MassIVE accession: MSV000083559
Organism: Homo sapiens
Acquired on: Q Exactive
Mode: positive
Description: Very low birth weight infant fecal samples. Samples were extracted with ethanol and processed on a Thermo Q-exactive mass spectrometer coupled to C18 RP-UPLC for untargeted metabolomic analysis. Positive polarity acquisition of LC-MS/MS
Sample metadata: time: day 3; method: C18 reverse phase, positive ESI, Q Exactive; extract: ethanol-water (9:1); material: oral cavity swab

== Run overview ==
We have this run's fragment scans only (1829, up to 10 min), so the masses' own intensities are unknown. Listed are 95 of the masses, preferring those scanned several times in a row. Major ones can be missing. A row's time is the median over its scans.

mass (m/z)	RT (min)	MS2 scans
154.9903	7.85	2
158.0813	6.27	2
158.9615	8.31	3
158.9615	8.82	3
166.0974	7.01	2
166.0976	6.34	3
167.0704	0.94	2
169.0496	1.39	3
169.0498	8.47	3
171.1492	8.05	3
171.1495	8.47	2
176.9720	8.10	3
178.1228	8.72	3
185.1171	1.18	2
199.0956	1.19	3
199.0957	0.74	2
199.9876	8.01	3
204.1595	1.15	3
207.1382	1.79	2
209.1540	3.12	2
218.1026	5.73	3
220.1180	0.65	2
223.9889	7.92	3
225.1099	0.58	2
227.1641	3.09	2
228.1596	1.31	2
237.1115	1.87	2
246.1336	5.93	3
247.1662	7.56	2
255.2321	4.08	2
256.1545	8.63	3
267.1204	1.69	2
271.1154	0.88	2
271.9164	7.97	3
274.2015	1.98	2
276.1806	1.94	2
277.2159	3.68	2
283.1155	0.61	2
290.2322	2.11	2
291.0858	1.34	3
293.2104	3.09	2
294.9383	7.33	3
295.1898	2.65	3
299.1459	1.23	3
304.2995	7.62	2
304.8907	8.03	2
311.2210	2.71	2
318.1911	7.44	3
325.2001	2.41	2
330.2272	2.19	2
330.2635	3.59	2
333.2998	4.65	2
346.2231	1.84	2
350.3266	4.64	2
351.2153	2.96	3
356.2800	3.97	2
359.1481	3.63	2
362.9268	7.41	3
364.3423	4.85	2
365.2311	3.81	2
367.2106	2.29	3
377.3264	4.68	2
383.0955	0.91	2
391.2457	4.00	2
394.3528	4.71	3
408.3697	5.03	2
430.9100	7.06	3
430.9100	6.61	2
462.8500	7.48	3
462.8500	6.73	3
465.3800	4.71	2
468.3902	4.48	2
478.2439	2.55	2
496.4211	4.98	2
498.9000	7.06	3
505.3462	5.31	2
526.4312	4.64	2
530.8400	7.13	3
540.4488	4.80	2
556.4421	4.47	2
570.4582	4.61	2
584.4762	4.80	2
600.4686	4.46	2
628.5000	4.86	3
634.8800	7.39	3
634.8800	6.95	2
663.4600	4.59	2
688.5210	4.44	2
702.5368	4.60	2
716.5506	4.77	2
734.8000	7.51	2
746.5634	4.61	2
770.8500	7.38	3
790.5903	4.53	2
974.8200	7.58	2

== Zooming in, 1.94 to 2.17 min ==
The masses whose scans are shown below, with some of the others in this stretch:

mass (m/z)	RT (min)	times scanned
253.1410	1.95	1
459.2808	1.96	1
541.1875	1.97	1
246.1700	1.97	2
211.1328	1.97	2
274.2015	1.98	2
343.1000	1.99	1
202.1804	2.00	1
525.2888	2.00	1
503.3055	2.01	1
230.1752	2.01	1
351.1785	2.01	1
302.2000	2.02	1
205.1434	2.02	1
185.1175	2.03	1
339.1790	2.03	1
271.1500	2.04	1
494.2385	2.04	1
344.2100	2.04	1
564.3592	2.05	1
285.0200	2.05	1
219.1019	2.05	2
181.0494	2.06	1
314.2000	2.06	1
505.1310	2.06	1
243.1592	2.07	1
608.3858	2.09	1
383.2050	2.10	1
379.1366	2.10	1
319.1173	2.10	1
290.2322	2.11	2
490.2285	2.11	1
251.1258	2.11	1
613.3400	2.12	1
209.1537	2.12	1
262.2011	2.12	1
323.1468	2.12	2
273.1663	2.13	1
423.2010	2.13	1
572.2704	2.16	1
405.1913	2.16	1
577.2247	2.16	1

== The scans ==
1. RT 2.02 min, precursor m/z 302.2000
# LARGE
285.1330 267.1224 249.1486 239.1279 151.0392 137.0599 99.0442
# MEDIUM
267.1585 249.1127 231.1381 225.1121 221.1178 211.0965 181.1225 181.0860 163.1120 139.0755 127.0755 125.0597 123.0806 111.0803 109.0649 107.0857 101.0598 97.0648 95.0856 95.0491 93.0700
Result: Low-mass fragments fit 123.0806 C8H11O+, 109.0649 C7H9O+, 107.0857 C8H11+, 101.0598 C5H9O2+, 99.0442 C5H7O2+, 97.0648 C6H9O+, 95.0856 C7H11+, 95.0491 C6H7O+, 93.0700 C7H9+.

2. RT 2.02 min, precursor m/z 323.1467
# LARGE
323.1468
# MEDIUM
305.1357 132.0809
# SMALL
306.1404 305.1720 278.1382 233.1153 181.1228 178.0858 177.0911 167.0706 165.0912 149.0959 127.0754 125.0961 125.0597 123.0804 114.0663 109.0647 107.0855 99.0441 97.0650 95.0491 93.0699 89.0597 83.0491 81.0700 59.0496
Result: Ion formula probably C15H24NaO6+. Estimated probability 0.64.
Fragment ions:
- 59.0496 C3H7O+
- 81.0700 C6H9+
- 83.0491 C5H7O+
- 89.0597 C4H9O2+
- 93.0699 C7H9+
- 95.0491 C6H7O+
- 97.0650 C6H9O+
- 99.0441 C5H7O2+
- 107.0855 C8H11+
- 109.0647 C7H9O+
- 123.0804 C8H11O+
- 125.0597 C7H9O2+ loss of C8H15NaO4
- 125.0961 C8H13O+ loss of C7H11NaO5
- 127.0754 C7H11O2+ loss of C8H13NaO4
- 149.0959 C10H13O+ loss of C5H11NaO5
- 165.0912 C10H13O2+ loss of C5H11NaO4
- 167.0706 C9H11O3+ loss of C6H13NaO3
- 177.0911 C11H13O2+
- 181.1228 C11H17O2+ loss of C4H7NaO4
- 233.1153 C12H18NaO3+ loss of C3H6O3
- 305.1357 C15H22NaO5+ loss of H2O
- 323.1468 C15H24NaO6+ precursor

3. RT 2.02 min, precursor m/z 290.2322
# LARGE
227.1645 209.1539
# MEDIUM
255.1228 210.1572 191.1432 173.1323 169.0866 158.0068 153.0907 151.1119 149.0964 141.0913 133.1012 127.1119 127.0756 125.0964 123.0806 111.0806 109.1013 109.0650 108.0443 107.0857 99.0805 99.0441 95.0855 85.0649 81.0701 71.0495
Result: Ion C15H32NO4+, likely [M+NH4]+ of C15H28O4; structure open. Estimated probability 0.80.
Fragment ions:
- 71.0495 C4H7O+
- 81.0701 C6H9+
- 85.0649 C5H9O+
- 95.0855 C7H11+
- 99.0441 C5H7O2+
- 99.0805 C6H11O+ loss of C9H21NO3
- 107.0857 C8H11+
- 109.0650 C7H9O+
- 109.1013 C8H13+
- 111.0806 C7H11O+
- 123.0806 C8H11O+
- 125.0964 C8H13O+
- 127.0756 C7H11O2+
- 127.1119 C8H15O+ loss of C7H17NO3
- 133.1012 C10H13+
- 141.0913 C8H13O2+
- 149.0964 C10H13O+
- 151.1119 C10H15O+
- 153.0907 C9H13O2+
- 173.1323 C13H17+
- 191.1432 C13H19O+
- 209.1539 C13H21O2+
- 227.1645 C13H23O3+

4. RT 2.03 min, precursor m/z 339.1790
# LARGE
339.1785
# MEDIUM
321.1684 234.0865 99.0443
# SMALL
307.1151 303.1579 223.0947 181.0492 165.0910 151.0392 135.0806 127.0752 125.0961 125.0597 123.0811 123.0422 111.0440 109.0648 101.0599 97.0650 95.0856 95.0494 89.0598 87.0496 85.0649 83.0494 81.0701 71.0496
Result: Ion formula probably C18H27O6+. A better scan would help confirm this. Estimated probability 0.72.
Fragment ions:
- 71.0496 C4H7O+
- 81.0701 C6H9+
- 83.0494 C5H7O+
- 85.0649 C5H9O+
- 89.0598 C4H9O2+
- 95.0494 C6H7O+
- 95.0856 C7H11+
- 97.0650 C6H9O+
- 99.0443 C5H7O2+
- 101.0599 C5H9O2+
- 109.0648 C7H9O+
- 111.0440 C6H7O2+
- 123.0811 C8H11O+
- 125.0597 C7H9O2+
- 125.0961 C8H13O+
- 127.0752 C7H11O2+
- 135.0806 C9H11O+
- 151.0392 C8H7O3+ loss of C10H20O3
- 165.0910 C10H13O2+ loss of C8H14O4
- 181.0492 C9H9O4+ loss of C9H18O2
- 303.1579 C18H23O4+ loss of 2 H2O
- 321.1684 C18H25O5+ loss of H2O
- 339.1785 C18H27O6+ precursor

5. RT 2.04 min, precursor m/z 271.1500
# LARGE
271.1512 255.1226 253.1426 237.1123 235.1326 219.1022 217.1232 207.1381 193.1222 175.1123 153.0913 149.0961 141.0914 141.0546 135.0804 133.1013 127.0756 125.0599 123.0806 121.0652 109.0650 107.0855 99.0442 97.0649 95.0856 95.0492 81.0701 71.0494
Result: Low-mass fragments fit 133.1013 C10H13+, 107.0855 C8H11+, 95.0856 C7H11+, 81.0701 C6H9+, 71.0494 C4H7O+. Candidate ion formulas, none certain: C9H23N2O7+ 0.12.

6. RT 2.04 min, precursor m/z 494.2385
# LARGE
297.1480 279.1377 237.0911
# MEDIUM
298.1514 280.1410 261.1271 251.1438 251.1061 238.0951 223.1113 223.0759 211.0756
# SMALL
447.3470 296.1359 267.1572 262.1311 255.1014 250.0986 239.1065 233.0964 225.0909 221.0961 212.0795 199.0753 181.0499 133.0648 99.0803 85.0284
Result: The ion is C25H36NO9+. Estimated probability 1.00.
Fragment ions:
- 133.0648 C9H9O+
- 181.0499 C9H9O4+
- 211.0756 C14H11O2+
- 223.0759 C15H11O2+
- 223.1113 C16H15O+
- 237.0911 C16H13O2+
- 251.1061 C17H15O2+
- 251.1438 C18H19O+
- 261.1271 C19H17O+
- 297.1480 C19H21O3+ loss of C6H15NO6

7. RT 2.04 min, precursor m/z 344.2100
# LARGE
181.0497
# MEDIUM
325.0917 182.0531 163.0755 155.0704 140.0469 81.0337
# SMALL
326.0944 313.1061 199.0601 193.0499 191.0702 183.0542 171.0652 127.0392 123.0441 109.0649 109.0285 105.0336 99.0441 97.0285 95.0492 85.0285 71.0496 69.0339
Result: Low-mass fragments fit 81.0337 C5H5O+.

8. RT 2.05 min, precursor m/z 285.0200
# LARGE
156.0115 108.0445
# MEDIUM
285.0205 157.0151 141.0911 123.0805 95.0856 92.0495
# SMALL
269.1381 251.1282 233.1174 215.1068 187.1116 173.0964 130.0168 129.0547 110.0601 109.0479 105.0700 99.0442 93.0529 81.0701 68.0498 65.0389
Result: Tentatively Sulfachloropyridazine, Nc1ccc(S(=O)(=O)Nc2ccc(Cl)nn2)cc1 (C10H9ClN4O2S, [M+H]+). Estimated probability 0.50. Likely class: Benzene and substituted derivatives.
Fragment ions:
- 92.0495 C6H6N+ loss of C4H4ClN3O2S
- 108.0445 C6H6NO+ loss of C4H4ClN3OS
- 156.0115 C6H6NO2S+ loss of C4H4ClN3
- 285.0205 C10H10ClN4O2S+ precursor
Possible structures for C10H9ClN4O2S [M+H]+ (probability):
- Sulfachloropyridazine, Nc1ccc(S(=O)(=O)Nc2ccc(Cl)nn2)cc1: 50%
- Sulfaclozine, Nc1ccc(S(=O)(=O)Nc2cncc(Cl)n2)cc1: 13%
- other: 37%

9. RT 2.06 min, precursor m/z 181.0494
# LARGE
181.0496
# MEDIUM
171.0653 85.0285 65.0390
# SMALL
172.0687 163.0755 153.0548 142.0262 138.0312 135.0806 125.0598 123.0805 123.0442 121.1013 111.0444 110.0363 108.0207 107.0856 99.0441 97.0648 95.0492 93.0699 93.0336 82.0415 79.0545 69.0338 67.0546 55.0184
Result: Tentatively Syringic acid, COc1cc(C(=O)O)cc(OC)c1O (C9H10O5, [M+H-H2O]+). Estimated probability 0.57.
Fragment ions:
- 55.0184 C3H3O+ loss of C6H6O3
- 65.0390 C5H5+ loss of C4H4O4
- 67.0546 C5H7+ loss of C4H2O4
- 69.0338 C4H5O+ loss of C5H4O3
- 79.0545 C6H7+ loss of C3H2O4
- 85.0285 C4H5O2+ loss of C5H4O2
- 93.0336 C6H5O+ loss of C3H4O3
- 93.0699 C7H9+ loss of C2O4
- 95.0492 C6H7O+ loss of C3H2O3
- 97.0648 C6H9O+ loss of C3O3
- 99.0441 C5H7O2+ loss of C4H2O2
- 110.0363 C6H6O2+•
- 111.0444 C6H7O2+ loss of C3H2O2
- 123.0442 C7H7O2+ loss of C2H2O2
- 125.0598 C7H9O2+ loss of C2O2
- 138.0312 C7H6O3+•
- 142.0262 C6H6O4+•
- 153.0548 C8H9O3+ loss of CO
- 181.0496 C9H9O4+ precursor
Possible structures for C9H10O5 [M+H-H2O]+ (probability):
- Syringic acid, COc1cc(C(=O)O)cc(OC)c1O: 57%
- 3-Hydroxy-4,5-dimethoxybenzoic acid, COc1cc(C(=O)O)cc(O)c1OC: 5%
- other: 38%

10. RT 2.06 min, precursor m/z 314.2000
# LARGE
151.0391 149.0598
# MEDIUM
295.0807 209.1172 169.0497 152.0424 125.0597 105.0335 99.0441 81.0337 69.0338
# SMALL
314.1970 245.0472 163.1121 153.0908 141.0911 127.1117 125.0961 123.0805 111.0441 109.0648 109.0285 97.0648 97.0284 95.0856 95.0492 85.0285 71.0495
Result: Low-mass fragments fit 99.0441 C5H7O2+, 81.0337 C5H5O+, 69.0338 C4H5O+.

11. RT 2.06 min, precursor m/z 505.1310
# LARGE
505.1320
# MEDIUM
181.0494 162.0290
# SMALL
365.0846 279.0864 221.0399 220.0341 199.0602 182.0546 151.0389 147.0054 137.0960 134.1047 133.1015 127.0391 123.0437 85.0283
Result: [M+Na]+ of C22H26O12; a weak lead is 4-Hydroxy-2-methoxyphenol 1-O-(6-O-syringoyl)glucoside, COc1cc(O)ccc1OC1OC(COC(=O)c2cc(OC)c(O)c(OC)c2)C(O)C(O)C1O or something close to it. Estimated probability 0.52. Likely class: Tannins.
Fragment ions:
- 85.0283 C4H5O2+
- 123.0437 C7H7O2+
- 127.0391 C6H7O3+
- 133.1015 C10H13+
- 137.0960 C9H13O+
- 147.0054 C6H4NaO3+
- 151.0389 C8H7O3+
- 162.0290 C7H7NaO3+•
- 181.0494 C9H9O4+
- 199.0602 C9H11O5+
- 220.0341 C9H9NaO5+•
- 279.0864 C14H15O6+
- 365.0846 C15H18NaO9+ loss of C7H8O3
- 505.1320 C22H26NaO12+ precursor
Possible structures for C22H26O12 [M+Na]+ (probability):
- 4-Hydroxy-2-methoxyphenol 1-O-(6-O-syringoyl)glucoside, COc1cc(O)ccc1OC1OC(COC(=O)c2cc(OC)c(O)c(OC)c2)C(O)C(O)C1O: 34%
- COc1cc(OC2OC(COC(=O)c3cc(OC)c(O)c(OC)c3)C(O)C(O)C2O)ccc1O: 20%
- other: 46%

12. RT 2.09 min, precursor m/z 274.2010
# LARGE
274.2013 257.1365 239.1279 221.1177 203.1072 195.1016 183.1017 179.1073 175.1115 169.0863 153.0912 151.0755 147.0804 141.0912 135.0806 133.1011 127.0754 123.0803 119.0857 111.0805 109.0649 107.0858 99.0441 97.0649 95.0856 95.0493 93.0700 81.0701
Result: Ion formula probably C14H28NO4+. Estimated probability 0.60.
Fragment ions:
- 81.0701 C6H9+ loss of C8H19NO4
- 93.0700 C7H9+
- 95.0493 C6H7O+
- 95.0856 C7H11+ loss of C7H17NO4
- 97.0649 C6H9O+ loss of C8H19NO3
- 99.0441 C5H7O2+ loss of C9H21NO2
- 107.0858 C8H11+
- 109.0649 C7H9O+
- 111.0805 C7H11O+ loss of C7H17NO3
- 119.0857 C9H11+
- 123.0803 C8H11O+
- 127.0754 C7H11O2+ loss of C7H17NO2
- 133.1011 C10H13+
- 135.0806 C9H11O+
- 141.0912 C8H13O2+ loss of C6H15NO2
- 147.0804 C10H11O+
- 175.1115 C12H15O+
- 179.1073 C11H15O2+
- 274.2013 C14H28NO4+ precursor

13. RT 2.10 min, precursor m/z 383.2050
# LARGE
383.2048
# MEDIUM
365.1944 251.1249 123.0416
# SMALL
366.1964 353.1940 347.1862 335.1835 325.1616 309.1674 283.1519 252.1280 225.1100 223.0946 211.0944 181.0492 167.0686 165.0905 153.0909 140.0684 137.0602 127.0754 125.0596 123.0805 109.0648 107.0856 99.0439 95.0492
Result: Ion C18H32NaO7+, likely [M+Na]+ of C18H32O7; structure open. Estimated probability 0.80.
Fragment ions:
- 95.0492 C6H7O+
- 99.0439 C5H7O2+
- 107.0856 C8H11+
- 109.0648 C7H9O+
- 123.0416 C5H8NaO2+
- 123.0805 C8H11O+
- 125.0596 C7H9O2+
- 127.0754 C7H11O2+
- 137.0602 C8H9O2+
- 153.0909 C9H13O2+
- 165.0905 C10H13O2+
- 167.0686 C7H12NaO3+
- 181.0492 C9H9O4+
- 211.0944 C9H16NaO4+ loss of C9H16O3
- 223.0946 C10H16NaO4+ loss of C8H16O3
- 225.1100 C10H18NaO4+ loss of C8H14O3
- 251.1249 C12H20NaO4+ loss of C6H12O3
- 283.1519 C13H24NaO5+ loss of C5H8O2
- 309.1674 C15H26NaO5+ loss of C3H6O2
- 325.1616 C15H26NaO6+ loss of C3H6O
- 335.1835 C17H28NaO5+ loss of CH4O2
- 353.1940 C17H30NaO6+ loss of CH2O
- 365.1944 C18H30NaO6+ loss of H2O
- 383.2048 C18H32NaO7+ precursor

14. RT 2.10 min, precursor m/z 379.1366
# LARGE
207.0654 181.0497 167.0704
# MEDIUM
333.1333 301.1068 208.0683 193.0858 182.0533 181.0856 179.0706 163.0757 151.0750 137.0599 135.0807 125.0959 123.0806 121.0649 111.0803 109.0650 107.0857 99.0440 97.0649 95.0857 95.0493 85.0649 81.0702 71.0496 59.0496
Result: Ion formula probably C19H23O8+. Estimated probability 0.69.
Fragment ions:
- 59.0496 C3H7O+
- 71.0496 C4H7O+
- 81.0702 C6H9+
- 85.0649 C5H9O+
- 95.0493 C6H7O+
- 95.0857 C7H11+
- 97.0649 C6H9O+
- 99.0440 C5H7O2+
- 107.0857 C8H11+
- 109.0650 C7H9O+
- 111.0803 C7H11O+
- 121.0649 C8H9O+
- 123.0806 C8H11O+
- 125.0959 C8H13O+
- 135.0807 C9H11O+
- 137.0599 C8H9O2+
- 151.0750 C9H11O2+
- 163.0757 C10H11O2+
- 167.0704 C9H11O3+
- 179.0706 C10H11O3+
- 181.0497 C9H9O4+ loss of C10H14O4
- 181.0856 C10H13O3+ loss of C9H10O5
- 193.0858 C11H13O3+ loss of C8H10O5
- 207.0654 C11H11O4+ loss of C8H12O4
- 301.1068 C17H17O5+ loss of C2H6O3
- 333.1333 C18H21O6+ loss of CH2O2

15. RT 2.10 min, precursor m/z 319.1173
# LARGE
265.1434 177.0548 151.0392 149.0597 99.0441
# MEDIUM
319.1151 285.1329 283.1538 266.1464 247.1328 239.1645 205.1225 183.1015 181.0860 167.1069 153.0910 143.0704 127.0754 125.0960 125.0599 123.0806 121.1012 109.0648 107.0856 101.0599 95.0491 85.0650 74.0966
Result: Ion C17H19O6+, likely [M+H]+ of C17H18O6; structure open. Estimated probability 0.92.
Fragment ions:
- 85.0650 C5H9O+
- 95.0491 C6H7O+
- 99.0441 C5H7O2+
- 101.0599 C5H9O2+
- 107.0856 C8H11+
- 109.0648 C7H9O+
- 121.1012 C9H13+ loss of C8H6O6
- 123.0806 C8H11O+ loss of C9H8O5
- 125.0599 C7H9O2+ loss of C10H10O4
- 125.0960 C8H13O+ loss of C9H6O5
- 127.0754 C7H11O2+ loss of C10H8O4
- 143.0704 C7H11O3+ loss of C10H8O3
- 149.0597 C9H9O2+ loss of C8H10O4
- 151.0392 C8H7O3+ loss of C9H12O3
- 153.0910 C9H13O2+ loss of C8H6O4
- 167.1069 C10H15O2+ loss of C7H4O4
- 177.0548 C10H9O3+ loss of C7H10O3
- 181.0860 C10H13O3+ loss of C7H6O3
- 183.1015 C10H15O3+ loss of C7H4O3
- 205.1225 C13H17O2+ loss of C4H2O4
- 247.1328 C15H19O3+ loss of C2O3
- 319.1151 C17H19O6+ precursor

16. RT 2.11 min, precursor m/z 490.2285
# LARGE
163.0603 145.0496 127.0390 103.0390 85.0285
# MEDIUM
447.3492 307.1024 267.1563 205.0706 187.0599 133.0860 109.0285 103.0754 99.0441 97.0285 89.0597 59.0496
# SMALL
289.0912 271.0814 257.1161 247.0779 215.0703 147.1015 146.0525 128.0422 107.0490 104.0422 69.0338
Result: [M+NH4]+ of C22H32O11; a weak lead is CC(CCc1ccc(O)cc1)OC1OC(COC(=O)CC(C)(O)CC(=O)O)C(O)C(O)C1O or something close to it. Estimated probability 0.51.
Fragment ions:
- 59.0496 C3H7O+
- 85.0285 C4H5O2+
- 89.0597 C4H9O2+
- 97.0285 C5H5O2+
- 99.0441 C5H7O2+
- 103.0390 C4H7O3+
- 103.0754 C5H11O2+
- 107.0490 C7H7O+
- 109.0285 C6H5O2+
- 127.0390 C6H7O3+
- 133.0860 C6H13O3+
- 145.0496 C6H9O4+
- 163.0603 C6H11O5+
- 187.0599 C8H11O5+
- 205.0706 C8H13O6+
- 271.0814 C12H15O7+
- 289.0912 C12H17O8+
- 307.1024 C12H19O9+ loss of C10H17NO2
Possible structures for C22H32O11 [M+NH4]+ (probability):
- CC(CCc1ccc(O)cc1)OC1OC(COC(=O)CC(C)(O)CC(=O)O)C(O)C(O)C1O: 24%
- other: 76%

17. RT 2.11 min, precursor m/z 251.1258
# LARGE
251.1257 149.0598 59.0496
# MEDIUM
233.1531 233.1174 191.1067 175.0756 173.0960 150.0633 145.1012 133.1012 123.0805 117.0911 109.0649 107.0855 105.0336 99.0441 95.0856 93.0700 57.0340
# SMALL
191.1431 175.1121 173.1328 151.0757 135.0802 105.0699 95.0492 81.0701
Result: The ion is C12H20NaO4+. This ion alone may not settle the call. Estimated probability 0.92.
Fragment ions:
- 57.0340 C3H5O+ loss of C9H15NaO3
- 59.0496 C3H7O+ loss of C9H13NaO3
- 81.0701 C6H9+ loss of C6H11NaO4
- 93.0700 C7H9+ loss of C5H11NaO4
- 95.0492 C6H7O+ loss of C6H13NaO3
- 95.0856 C7H11+ loss of C5H9NaO4
- 99.0441 C5H7O2+ loss of C7H13NaO2
- 105.0336 C7H5O+
- 107.0855 C8H11+ loss of C4H9NaO4
- 109.0649 C7H9O+ loss of C5H11NaO3
- 117.0911 C6H13O2+ loss of C6H7NaO2
- 123.0805 C8H11O+ loss of C4H9NaO3
- 133.1012 C10H13+
- 135.0802 C9H11O+
- 145.1012 C11H13+
- 149.0598 C9H9O2+
- 151.0757 C9H11O2+
- 173.0960 C12H13O+
- 191.1067 C12H15O2+
- 251.1257 C12H20NaO4+ precursor

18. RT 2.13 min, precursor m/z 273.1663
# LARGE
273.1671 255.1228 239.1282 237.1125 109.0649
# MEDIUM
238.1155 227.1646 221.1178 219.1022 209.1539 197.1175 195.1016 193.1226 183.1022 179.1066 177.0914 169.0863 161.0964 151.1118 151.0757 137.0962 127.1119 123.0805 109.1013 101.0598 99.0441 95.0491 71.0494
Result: Low-mass fragments fit 109.1013 C8H13+, 71.0494 C4H7O+.

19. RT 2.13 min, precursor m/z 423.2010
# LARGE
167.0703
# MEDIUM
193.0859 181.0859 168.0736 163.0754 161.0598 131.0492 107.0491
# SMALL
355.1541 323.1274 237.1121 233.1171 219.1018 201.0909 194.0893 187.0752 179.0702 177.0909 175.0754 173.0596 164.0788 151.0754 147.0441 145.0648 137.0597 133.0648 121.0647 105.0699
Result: Tentatively 5,5'-Dimethoxysecoisolariciresinol, COc1cc(CC(CO)C(CO)Cc2cc(OC)c(O)c(OC)c2)cc(OC)c1O (C22H30O8, [M+H]+). Estimated probability 0.56. Likely class: Dibenzylbutane lignans.
Fragment ions:
- 107.0491 C7H7O+
- 131.0492 C9H7O+
- 133.0648 C9H9O+
- 151.0754 C9H11O2+
- 161.0598 C10H9O2+
- 163.0754 C10H11O2+
- 167.0703 C9H11O3+
- 181.0859 C10H13O3+
- 193.0859 C11H13O3+
Possible structures for C22H30O8 [M+H]+ (probability):
- 5,5'-Dimethoxysecoisolariciresinol, COc1cc(CC(CO)C(CO)Cc2cc(OC)c(O)c(OC)c2)cc(OC)c1O: 56%
- COc1cc(CC(O)C(O)CC(O)CCc2cc(OC)c(O)c(OC)c2)ccc1O: 4%
- other: 40%

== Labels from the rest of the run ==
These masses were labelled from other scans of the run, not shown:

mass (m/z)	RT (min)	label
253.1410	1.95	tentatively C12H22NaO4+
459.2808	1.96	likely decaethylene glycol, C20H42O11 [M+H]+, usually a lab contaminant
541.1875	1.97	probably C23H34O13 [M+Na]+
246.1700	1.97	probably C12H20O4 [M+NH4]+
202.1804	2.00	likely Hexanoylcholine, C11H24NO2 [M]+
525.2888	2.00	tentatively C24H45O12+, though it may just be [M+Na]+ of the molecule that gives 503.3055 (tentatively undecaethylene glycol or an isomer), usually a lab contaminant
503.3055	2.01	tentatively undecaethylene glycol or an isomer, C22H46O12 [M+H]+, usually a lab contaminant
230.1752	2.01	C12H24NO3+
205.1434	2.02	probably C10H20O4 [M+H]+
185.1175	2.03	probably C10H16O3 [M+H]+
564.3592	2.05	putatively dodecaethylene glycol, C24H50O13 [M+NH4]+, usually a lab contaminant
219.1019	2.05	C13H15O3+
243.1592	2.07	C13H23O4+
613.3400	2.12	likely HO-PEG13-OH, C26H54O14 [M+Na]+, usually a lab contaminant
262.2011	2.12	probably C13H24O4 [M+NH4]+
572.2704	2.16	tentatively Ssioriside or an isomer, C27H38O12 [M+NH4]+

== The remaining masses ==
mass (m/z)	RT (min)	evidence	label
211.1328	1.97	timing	probably [M+H-H2O]+ of the molecule that gives 246.1700 (C12H20O4)
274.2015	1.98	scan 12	tentatively C14H28NO4+
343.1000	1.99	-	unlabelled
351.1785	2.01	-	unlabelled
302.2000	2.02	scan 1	unlabelled
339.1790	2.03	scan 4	tentatively C18H27O6+
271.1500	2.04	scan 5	unlabelled
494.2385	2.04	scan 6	C25H36NO9+
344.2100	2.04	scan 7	unlabelled
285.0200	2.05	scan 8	tentatively Sulfachloropyridazine, C10H9ClN4O2S [M+H]+, often an added standard
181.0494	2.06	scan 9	tentatively Syringic acid, C9H10O5 [M+H-H2O]+
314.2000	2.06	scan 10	unlabelled
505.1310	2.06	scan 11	tentatively 4-Hydroxy-2-methoxyphenol 1-O-(6-O-syringoyl)glucoside or an isomer, C22H26O12 [M+Na]+
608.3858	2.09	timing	probably [M+NH4]+ of the molecule that gives 613.3400 (likely HO-PEG13-OH), usually a lab contaminant
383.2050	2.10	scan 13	probably C18H32O7 [M+Na]+
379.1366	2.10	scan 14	tentatively C19H23O8+
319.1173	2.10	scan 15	probably C17H18O6 [M+H]+
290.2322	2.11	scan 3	probably C15H28O4 [M+NH4]+
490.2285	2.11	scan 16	tentatively CC(CCc1ccc(O)cc1)OC1OC(COC(=O)CC(C)(O)CC(=O)O)C(O)C(O)C1O or an isomer, C22H32O11 [M+NH4]+
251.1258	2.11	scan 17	probably C12H20NaO4+
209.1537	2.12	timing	probably [M+H-2H2O]+ of the molecule that gives 262.2011 (C13H24O4)
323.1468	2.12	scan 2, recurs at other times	tentatively C15H24NaO6+ (perhaps background, or a peak's tail)
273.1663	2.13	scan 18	unlabelled
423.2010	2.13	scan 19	tentatively 5,5'-Dimethoxysecoisolariciresinol, C22H30O8 [M+H]+
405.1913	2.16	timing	probably [M+H-H2O]+ of the molecule that gives 423.2010 (tentatively 5,5'-Dimethoxysecoisolariciresinol)
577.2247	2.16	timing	probably [M+Na]+ of the molecule that gives 572.2704 (tentatively Ssioriside or an isomer)

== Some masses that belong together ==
- At 1.97 min, 2 masses probably come from one molecule, C12H20O4: 246.1700 [M+NH4]+ and 211.1328 [M+H-H2O]+.
- At 2.12 min, 2 masses probably come from one molecule, likely HO-PEG13-OH (C26H54O14), usually a lab contaminant: 613.3400 [M+Na]+ and 608.3858 [M+NH4]+.
- At 2.12 min, 2 masses probably come from one molecule, C13H24O4: 262.2011 [M+NH4]+ and 209.1537 [M+H-2H2O]+.
- At 2.13 min, 2 masses probably come from one molecule, tentatively 5,5'-Dimethoxysecoisolariciresinol (C22H30O8): 423.2010 [M+H]+ and 405.1913 [M+H-H2O]+.
- At 2.16 min, 2 masses probably come from one molecule, tentatively Ssioriside or an isomer (C27H38O12): 572.2704 [M+NH4]+ and 577.2247 [M+Na]+.